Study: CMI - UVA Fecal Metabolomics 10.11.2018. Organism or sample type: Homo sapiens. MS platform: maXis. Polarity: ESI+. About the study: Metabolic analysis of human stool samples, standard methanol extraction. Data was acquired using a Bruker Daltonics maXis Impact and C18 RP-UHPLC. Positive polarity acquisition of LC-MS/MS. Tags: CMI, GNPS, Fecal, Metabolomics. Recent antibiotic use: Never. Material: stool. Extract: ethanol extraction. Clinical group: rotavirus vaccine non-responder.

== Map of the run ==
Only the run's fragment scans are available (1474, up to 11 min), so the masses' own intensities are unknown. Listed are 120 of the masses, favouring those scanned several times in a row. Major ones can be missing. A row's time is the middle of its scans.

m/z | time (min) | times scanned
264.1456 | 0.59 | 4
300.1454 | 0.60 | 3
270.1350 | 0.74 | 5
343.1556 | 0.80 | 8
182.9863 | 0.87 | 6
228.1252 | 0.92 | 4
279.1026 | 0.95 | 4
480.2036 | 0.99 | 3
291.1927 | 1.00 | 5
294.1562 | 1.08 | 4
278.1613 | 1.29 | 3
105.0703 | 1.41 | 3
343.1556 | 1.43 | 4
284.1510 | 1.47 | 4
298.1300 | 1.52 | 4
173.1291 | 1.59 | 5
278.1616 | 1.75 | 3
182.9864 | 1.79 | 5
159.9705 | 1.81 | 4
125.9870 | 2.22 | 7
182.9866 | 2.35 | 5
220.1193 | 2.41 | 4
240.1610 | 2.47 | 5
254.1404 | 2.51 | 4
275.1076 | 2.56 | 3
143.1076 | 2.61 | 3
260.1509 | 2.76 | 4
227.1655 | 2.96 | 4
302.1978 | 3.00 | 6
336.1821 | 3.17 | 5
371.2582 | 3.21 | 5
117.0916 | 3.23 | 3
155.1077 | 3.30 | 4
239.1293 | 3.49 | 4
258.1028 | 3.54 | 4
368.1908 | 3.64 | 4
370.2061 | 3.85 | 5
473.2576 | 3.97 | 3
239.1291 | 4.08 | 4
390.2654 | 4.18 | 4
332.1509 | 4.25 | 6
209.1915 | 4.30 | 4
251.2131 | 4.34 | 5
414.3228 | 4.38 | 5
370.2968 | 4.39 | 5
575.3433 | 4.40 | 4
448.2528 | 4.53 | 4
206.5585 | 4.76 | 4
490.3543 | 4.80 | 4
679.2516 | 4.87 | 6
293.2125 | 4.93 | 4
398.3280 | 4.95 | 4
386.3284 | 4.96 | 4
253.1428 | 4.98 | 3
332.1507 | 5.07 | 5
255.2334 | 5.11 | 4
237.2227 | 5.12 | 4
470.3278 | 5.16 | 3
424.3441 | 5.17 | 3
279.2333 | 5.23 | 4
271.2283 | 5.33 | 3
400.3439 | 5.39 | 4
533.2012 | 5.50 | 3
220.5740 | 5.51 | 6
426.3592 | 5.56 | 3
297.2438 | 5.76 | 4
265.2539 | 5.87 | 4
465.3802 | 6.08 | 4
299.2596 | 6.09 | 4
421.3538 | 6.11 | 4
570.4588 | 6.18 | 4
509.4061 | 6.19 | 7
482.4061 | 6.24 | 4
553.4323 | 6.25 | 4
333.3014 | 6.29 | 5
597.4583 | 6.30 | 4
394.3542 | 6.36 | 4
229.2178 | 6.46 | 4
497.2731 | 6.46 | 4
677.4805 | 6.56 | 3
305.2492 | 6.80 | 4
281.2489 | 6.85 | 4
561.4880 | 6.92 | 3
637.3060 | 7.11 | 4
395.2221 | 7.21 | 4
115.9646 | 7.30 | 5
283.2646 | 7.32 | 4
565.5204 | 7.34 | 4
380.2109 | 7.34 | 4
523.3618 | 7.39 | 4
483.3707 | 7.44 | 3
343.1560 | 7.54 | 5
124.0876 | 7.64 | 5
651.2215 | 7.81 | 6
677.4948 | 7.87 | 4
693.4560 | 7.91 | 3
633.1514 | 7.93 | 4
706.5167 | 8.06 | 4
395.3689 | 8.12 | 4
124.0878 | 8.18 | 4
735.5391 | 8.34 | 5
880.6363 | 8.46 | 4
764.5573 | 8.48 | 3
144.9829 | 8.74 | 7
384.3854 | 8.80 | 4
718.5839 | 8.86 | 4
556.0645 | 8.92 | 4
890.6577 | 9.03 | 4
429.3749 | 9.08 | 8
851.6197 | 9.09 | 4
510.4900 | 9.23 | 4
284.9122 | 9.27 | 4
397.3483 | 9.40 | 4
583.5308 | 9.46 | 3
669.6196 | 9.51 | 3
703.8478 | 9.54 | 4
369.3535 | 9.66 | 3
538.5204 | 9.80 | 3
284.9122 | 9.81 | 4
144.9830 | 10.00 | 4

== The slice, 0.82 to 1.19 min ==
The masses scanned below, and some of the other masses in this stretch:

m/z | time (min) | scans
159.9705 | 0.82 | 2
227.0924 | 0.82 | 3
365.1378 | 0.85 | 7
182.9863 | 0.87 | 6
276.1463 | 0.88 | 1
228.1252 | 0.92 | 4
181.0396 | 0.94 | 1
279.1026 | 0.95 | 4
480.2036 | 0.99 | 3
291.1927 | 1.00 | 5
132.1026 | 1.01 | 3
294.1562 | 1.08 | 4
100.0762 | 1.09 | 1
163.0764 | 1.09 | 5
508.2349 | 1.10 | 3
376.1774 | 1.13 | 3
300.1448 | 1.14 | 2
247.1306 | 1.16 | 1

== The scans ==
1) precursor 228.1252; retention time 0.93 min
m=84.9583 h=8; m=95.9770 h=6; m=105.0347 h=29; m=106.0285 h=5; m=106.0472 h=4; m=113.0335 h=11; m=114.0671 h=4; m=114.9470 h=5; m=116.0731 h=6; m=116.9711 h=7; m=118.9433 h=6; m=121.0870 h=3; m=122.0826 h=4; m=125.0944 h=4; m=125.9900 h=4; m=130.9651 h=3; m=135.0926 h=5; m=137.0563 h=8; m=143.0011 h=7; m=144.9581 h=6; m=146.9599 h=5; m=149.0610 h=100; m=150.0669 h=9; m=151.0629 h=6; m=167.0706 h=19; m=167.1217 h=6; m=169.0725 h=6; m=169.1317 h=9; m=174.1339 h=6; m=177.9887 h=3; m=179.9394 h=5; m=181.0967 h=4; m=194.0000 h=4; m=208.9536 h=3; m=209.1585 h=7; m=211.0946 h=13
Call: Composition C11H18NO4+; not identified further. This scan alone may not settle the call. Estimated probability 0.96.
Peaks: 105.0347: C7H5O+; 106.0285: C6H4NO+; 122.0826: C4H12NO3+ (loss of C7H6O); 149.0610: C9H9O2+; 167.0706: C9H11O3+ (loss of C2H7NO)

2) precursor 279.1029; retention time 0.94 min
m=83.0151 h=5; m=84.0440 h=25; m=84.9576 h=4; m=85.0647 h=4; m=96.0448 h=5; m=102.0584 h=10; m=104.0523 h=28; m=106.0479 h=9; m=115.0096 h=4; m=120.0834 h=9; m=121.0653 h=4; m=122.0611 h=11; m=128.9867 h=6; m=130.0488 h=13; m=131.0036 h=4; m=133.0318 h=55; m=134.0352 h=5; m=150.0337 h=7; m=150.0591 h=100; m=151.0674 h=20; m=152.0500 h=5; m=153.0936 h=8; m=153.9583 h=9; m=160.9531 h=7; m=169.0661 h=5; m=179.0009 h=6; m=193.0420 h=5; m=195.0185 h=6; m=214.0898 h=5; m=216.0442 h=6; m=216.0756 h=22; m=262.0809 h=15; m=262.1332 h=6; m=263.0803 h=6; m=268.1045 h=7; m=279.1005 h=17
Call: [M+H]+ of C10H18N2O5S, probably gamma-Glutamylmethionine, CSCCC(NC(=O)CCC(N)C(=O)O)C(=O)O. Estimated probability 0.73. Class: Carboxylic acids and derivatives. This scan alone may not settle the call.
Peaks: 84.0440: C4H6NO+ (loss of C6H13NO4S); 85.0647: C5H9O+ (loss of C5H10N2O4S); 96.0448: C5H6NO+ (loss of C5H13NO4S); 121.0653: C8H9O+; 122.0611: C7H8NO+; 128.9867: CH5O5S+ (loss of C9H14N2); 133.0318: C5H9O2S+ (piece *C(CCSC)C(=O)O); 150.0591: C5H12NO2S+ (piece *NC(CCSC)C(=O)O); 169.0661: C4H13N2O3S+ (loss of C6H6O2); 179.0009: C5H7O5S+ (loss of C5H12N2); 216.0756: C8H12N2O5+•; 279.1005: precursor
Chance of each structure for C10H18N2O5S [M+H]+: 73% gamma-Glutamylmethionine, CSCCC(NC(=O)CCC(N)C(=O)O)C(=O)O; 27% something else

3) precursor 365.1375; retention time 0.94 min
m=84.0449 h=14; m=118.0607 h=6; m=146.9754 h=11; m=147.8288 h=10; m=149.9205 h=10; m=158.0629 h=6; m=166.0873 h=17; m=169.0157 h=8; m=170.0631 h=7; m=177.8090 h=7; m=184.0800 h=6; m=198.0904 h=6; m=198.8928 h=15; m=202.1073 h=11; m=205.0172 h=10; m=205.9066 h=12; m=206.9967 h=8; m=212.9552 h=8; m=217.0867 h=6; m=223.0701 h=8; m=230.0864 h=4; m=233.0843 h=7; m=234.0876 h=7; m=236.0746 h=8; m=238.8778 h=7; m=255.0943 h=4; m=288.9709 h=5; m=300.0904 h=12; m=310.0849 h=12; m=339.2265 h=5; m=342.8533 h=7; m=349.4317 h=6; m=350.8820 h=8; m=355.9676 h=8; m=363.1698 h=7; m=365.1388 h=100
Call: Tentative composition C20H22NaO5+. This scan alone may not settle the call.

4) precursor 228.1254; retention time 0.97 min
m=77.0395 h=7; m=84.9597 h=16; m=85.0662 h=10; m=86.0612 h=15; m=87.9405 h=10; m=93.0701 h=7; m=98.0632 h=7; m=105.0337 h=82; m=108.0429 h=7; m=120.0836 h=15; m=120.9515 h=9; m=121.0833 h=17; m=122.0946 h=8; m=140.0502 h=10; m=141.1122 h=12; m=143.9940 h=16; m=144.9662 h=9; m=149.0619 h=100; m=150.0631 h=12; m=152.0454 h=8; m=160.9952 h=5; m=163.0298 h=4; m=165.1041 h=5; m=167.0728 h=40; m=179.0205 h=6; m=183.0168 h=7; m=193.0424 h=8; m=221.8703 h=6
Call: Composition C11H18NO4+; not identified further. This scan alone may not settle the call. Much of the strong signal is not assigned to this ion.

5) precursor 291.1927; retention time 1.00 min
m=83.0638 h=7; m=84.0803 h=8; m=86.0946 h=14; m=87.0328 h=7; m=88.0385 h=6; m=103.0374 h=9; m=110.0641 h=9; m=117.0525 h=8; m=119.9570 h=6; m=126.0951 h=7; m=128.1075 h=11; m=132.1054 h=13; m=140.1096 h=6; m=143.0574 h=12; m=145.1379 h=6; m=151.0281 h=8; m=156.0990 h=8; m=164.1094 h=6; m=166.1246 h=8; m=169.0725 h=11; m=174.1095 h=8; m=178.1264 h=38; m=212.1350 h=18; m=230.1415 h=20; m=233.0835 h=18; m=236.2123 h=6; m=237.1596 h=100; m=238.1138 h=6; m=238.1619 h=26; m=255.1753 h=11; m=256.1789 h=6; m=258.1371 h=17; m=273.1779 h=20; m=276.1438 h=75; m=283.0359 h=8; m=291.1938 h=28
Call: Composition C13H27N2O5+; not identified further. This scan alone may not settle the call.

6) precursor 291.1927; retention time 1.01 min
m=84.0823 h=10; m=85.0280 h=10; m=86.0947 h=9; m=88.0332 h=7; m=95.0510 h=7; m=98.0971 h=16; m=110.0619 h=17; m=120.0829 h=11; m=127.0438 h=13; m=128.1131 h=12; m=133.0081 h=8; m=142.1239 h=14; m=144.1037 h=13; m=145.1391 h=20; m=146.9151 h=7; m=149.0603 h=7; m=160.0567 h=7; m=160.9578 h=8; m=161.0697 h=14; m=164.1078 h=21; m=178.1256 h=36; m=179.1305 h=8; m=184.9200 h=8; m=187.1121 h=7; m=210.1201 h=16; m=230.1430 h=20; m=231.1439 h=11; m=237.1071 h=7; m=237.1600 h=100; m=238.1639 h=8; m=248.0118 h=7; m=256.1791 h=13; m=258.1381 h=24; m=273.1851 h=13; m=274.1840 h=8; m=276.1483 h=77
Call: Composition C13H27N2O5+; not identified further. This scan alone may not settle the call.

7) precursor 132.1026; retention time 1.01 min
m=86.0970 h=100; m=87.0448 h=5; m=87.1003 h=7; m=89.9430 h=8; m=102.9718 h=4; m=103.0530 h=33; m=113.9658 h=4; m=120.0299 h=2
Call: Tentatively Leucine, CC(C)CC(N)C(=O)O or a related isomer (C6H13NO2, [M+H]+). Estimated probability 0.59. Class: Carboxylic acids and derivatives.
Peaks: 86.0970: C5H12N+ (loss of CH2O2); 87.0448: C4H7O2+ (loss of C2H7N)
Chance of each structure for C6H13NO2 [M+H]+: 29% Leucine, CC(C)CC(N)C(=O)O; 5% Isoleucine, CCC(C)C(N)C(=O)O; 66% something else

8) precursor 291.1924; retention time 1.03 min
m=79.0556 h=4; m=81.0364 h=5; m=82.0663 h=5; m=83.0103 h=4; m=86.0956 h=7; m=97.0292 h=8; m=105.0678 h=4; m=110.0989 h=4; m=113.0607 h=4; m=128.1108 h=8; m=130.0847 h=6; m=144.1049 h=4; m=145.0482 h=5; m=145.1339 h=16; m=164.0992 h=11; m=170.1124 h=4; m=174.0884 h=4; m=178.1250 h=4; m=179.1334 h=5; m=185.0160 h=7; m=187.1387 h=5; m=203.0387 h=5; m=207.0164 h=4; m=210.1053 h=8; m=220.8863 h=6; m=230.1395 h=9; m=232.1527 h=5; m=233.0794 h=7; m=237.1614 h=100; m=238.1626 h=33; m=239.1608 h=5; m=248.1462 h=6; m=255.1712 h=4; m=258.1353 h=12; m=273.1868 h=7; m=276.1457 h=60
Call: Tentative composition C13H27N2O5+. Estimated probability 0.57.
Peaks: 79.0556: C6H7+; 82.0663: C5H8N+; 97.0292: C5H5O2+; 113.0607: C6H9O2+ (loss of C7H18N2O3); 145.1339: C7H17N2O+ (loss of C6H10O4); 230.1395: C11H20NO4+ (loss of C2H7NO); 237.1614: C13H21N2O2+ (loss of 3 H2O); 239.1608: C9H23N2O5+ (loss of C4H4); 255.1712: C13H23N2O3+ (loss of 2 H2O)
Chance of each structure for C13H26N2O5 [M+H]+: 10% CC(C(N)C=O)C(C)C(O)NCCCC(O)CC(=O)O; 6% CC(=O)NCCCC(CO)C1NCC(O)C(O)C1CO; 4% 8-(5-aminopentylamino)-1,3,4-trihydroxyoctane-2,5-dione, NCCCCCNCCCC(=O)C(O)C(O)C(=O)CO; 80% something else

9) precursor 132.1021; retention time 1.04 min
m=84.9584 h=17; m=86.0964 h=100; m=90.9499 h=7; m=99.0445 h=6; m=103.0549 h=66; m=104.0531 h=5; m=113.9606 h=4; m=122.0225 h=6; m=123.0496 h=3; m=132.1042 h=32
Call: Tentatively Leucine, CC(C)CC(N)C(=O)O or a related isomer (C6H13NO2, [M+H]+). Estimated probability 0.56. Class: Carboxylic acids and derivatives. This scan alone may not settle the call.
Peaks: 86.0964: C5H12N+ (loss of CH2O2); 132.1042: precursor

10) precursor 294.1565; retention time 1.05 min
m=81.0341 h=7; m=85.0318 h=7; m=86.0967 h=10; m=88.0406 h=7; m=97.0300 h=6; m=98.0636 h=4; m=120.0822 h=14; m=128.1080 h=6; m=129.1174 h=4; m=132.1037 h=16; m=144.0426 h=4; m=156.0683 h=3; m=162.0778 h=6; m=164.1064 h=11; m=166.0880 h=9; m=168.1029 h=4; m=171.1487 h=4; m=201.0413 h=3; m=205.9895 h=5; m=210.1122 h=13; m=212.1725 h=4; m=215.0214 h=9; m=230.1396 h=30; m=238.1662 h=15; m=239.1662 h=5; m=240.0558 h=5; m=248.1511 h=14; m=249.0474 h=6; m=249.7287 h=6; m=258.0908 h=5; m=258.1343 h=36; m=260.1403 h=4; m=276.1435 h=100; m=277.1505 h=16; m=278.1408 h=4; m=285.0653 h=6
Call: C12H24NO7+; most likely C12H23NO7 as [M+H]+. No structure assigned. Estimated probability 0.83.
Peaks: 81.0341: C5H5O+; 86.0967: C5H12N+; 88.0406: C3H6NO2+; 120.0822: C8H10N+; 128.1080: C7H14NO+ (loss of C5H10O6); 132.1037: C6H14NO2+ (loss of C6H10O5); 162.0778: C6H12NO4+ (loss of C6H12O3); 166.0880: C9H12NO2+; 168.1029: C9H14NO2+; 230.1396: C11H20NO4+ (loss of CH2O2 + H2O); 238.1662: C10H24NO5+ (loss of C2O2); 248.1511: C11H22NO5+ (loss of CH2O2); 258.1343: C12H20NO5+ (loss of 2 H2O)

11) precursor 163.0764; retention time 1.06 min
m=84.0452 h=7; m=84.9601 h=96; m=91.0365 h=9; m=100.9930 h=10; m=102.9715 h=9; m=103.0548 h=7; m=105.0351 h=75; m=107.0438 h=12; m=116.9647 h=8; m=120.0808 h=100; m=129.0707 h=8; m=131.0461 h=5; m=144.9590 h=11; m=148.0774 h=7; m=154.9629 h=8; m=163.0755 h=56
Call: Small ions: 129.0707 C10H9+, 103.0548 C8H7+. No formula scored well. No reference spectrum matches.

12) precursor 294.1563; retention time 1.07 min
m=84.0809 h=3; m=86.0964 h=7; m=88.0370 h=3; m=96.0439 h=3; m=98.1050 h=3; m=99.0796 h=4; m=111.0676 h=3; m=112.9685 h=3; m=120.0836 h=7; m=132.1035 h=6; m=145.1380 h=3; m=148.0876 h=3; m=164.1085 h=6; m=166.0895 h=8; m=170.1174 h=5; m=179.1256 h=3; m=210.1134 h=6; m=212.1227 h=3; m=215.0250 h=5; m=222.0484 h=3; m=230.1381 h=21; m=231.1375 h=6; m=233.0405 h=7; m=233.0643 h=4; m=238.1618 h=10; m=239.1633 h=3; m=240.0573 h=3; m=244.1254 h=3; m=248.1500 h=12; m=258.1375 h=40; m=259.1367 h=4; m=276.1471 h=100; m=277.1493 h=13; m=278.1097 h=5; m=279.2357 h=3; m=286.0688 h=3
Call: C12H24NO7+; most likely C12H23NO7 as [M+H]+. No structure assigned. Estimated probability 0.86.
Peaks: 86.0964: C5H12N+; 132.1035: C6H14NO2+ (loss of C6H10O5); 164.1085: C10H14NO+; 210.1134: C11H16NO3+; 248.1500: C11H22NO5+ (loss of CH2O2); 276.1471: C12H22NO6+ (loss of H2O)

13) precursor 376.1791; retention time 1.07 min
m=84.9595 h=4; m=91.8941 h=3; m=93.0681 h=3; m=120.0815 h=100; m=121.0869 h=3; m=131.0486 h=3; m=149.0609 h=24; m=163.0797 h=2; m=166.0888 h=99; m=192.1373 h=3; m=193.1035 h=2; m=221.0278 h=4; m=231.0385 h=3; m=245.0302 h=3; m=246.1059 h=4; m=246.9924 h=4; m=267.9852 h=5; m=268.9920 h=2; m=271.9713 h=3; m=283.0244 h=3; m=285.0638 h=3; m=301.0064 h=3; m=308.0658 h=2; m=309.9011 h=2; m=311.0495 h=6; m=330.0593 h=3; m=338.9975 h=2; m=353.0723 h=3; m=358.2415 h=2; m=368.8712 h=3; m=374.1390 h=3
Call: Tentative composition C20H26NO6+. This scan alone may not settle the call. Estimated probability 0.72.
Peaks: 120.0815: C8H10N+; 149.0609: C9H9O2+

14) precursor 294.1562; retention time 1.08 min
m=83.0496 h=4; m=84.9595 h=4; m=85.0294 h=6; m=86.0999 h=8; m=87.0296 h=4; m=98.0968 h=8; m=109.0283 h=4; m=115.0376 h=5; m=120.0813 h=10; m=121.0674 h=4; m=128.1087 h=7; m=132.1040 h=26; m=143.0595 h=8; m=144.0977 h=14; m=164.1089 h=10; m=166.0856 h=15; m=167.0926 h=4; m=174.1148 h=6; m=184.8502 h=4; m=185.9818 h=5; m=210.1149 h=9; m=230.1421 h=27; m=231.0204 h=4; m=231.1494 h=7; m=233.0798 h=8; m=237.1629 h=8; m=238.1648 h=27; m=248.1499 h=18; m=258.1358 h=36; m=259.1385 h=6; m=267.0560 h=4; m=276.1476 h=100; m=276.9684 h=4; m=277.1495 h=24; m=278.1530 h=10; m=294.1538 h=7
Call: C12H24NO7+; most likely C12H23NO7 as [M+H]+. No structure assigned.

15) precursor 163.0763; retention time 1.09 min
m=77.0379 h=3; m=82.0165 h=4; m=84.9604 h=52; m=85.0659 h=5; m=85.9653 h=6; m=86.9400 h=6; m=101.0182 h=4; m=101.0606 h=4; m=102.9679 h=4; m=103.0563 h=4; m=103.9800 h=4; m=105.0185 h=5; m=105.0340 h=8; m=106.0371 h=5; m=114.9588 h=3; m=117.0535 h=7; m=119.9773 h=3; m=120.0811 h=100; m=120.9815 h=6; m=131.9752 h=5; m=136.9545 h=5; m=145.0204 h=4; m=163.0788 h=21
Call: Small ions: 85.0659 C5H9O+. No formula scored well. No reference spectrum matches.

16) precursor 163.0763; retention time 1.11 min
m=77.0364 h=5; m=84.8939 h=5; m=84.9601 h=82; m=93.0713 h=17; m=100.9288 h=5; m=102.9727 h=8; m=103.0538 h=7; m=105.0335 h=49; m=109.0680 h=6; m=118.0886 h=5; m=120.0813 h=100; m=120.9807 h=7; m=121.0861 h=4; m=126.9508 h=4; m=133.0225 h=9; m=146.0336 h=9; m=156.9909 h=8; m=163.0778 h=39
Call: Small ions: 93.0713 C7H9+. No formula scored well. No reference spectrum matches.

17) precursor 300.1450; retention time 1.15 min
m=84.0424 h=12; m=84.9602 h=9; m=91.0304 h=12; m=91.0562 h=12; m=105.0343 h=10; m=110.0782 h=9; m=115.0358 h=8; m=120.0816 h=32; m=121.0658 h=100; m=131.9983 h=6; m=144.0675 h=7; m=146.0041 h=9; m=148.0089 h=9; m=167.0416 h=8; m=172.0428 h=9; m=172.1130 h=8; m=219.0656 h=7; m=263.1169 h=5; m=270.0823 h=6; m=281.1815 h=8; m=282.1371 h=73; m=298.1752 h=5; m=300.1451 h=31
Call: Tentative composition C14H22NO6+. This scan alone may not settle the call. Estimated probability 0.81.
Peaks: 105.0343: C7H5O+ (loss of C7H17NO5); 120.0816: C8H10N+ (loss of C6H12O6); 121.0658: C8H9O+ (loss of C6H13NO5); 172.1130: C12H14N+; 219.0656: C12H11O4+; 300.1451: precursor

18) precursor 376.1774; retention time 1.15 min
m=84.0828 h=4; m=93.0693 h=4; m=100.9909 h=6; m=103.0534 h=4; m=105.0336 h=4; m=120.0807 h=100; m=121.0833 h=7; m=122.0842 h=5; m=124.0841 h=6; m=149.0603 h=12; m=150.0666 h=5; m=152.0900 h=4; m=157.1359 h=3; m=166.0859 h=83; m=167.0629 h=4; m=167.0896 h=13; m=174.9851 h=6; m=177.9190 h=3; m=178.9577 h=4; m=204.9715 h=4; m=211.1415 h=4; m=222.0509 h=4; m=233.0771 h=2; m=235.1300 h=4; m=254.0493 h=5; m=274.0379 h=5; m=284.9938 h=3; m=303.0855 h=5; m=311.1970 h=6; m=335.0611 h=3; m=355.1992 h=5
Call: C20H26NO6+; most likely C20H25NO6 as [M+H]+. No structure assigned. This scan alone may not settle the call. Estimated probability 0.75.
Peaks: 105.0336: C7H5O+; 120.0807: C8H10N+; 149.0603: C9H9O2+

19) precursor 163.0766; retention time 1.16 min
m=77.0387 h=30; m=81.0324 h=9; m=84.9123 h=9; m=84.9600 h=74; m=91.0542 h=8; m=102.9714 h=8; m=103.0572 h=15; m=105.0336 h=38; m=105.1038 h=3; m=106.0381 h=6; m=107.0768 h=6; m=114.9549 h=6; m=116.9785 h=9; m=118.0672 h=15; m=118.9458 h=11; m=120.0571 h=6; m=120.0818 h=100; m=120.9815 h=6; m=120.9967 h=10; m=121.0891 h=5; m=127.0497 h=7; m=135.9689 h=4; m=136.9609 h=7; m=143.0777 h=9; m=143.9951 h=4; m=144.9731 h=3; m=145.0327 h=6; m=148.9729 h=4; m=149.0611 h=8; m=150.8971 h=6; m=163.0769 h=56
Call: Small ions: 91.0542 C7H7+, 77.0387 C6H5+. No formula scored well. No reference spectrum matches.

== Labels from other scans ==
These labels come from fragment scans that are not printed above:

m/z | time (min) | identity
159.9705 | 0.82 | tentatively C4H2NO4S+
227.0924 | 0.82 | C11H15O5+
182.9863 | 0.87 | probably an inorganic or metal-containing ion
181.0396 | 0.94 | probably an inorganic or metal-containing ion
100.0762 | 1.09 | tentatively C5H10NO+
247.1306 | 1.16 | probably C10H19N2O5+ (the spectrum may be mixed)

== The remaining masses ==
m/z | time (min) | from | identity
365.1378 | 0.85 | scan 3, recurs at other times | tentatively C20H22NaO5+ (perhaps background, or a peak's tail)
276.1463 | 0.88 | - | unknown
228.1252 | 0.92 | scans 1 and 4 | probably C11H18NO4+
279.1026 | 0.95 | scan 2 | likely gamma-Glutamylmethionine, C10H18N2O5S [M+H]+
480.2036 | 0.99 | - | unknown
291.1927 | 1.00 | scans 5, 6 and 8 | probably C13H27N2O5+
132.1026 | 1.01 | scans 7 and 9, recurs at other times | tentatively Leucine or an isomer, C6H13NO2 [M+H]+ (perhaps background, or a peak's tail)
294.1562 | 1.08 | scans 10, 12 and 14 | probably C12H23NO7 [M+H]+
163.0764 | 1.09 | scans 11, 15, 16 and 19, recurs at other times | unknown (perhaps background, or a peak's tail)
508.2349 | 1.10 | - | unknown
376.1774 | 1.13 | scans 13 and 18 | probably C20H25NO6 [M+H]+
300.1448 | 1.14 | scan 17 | tentatively C14H22NO6+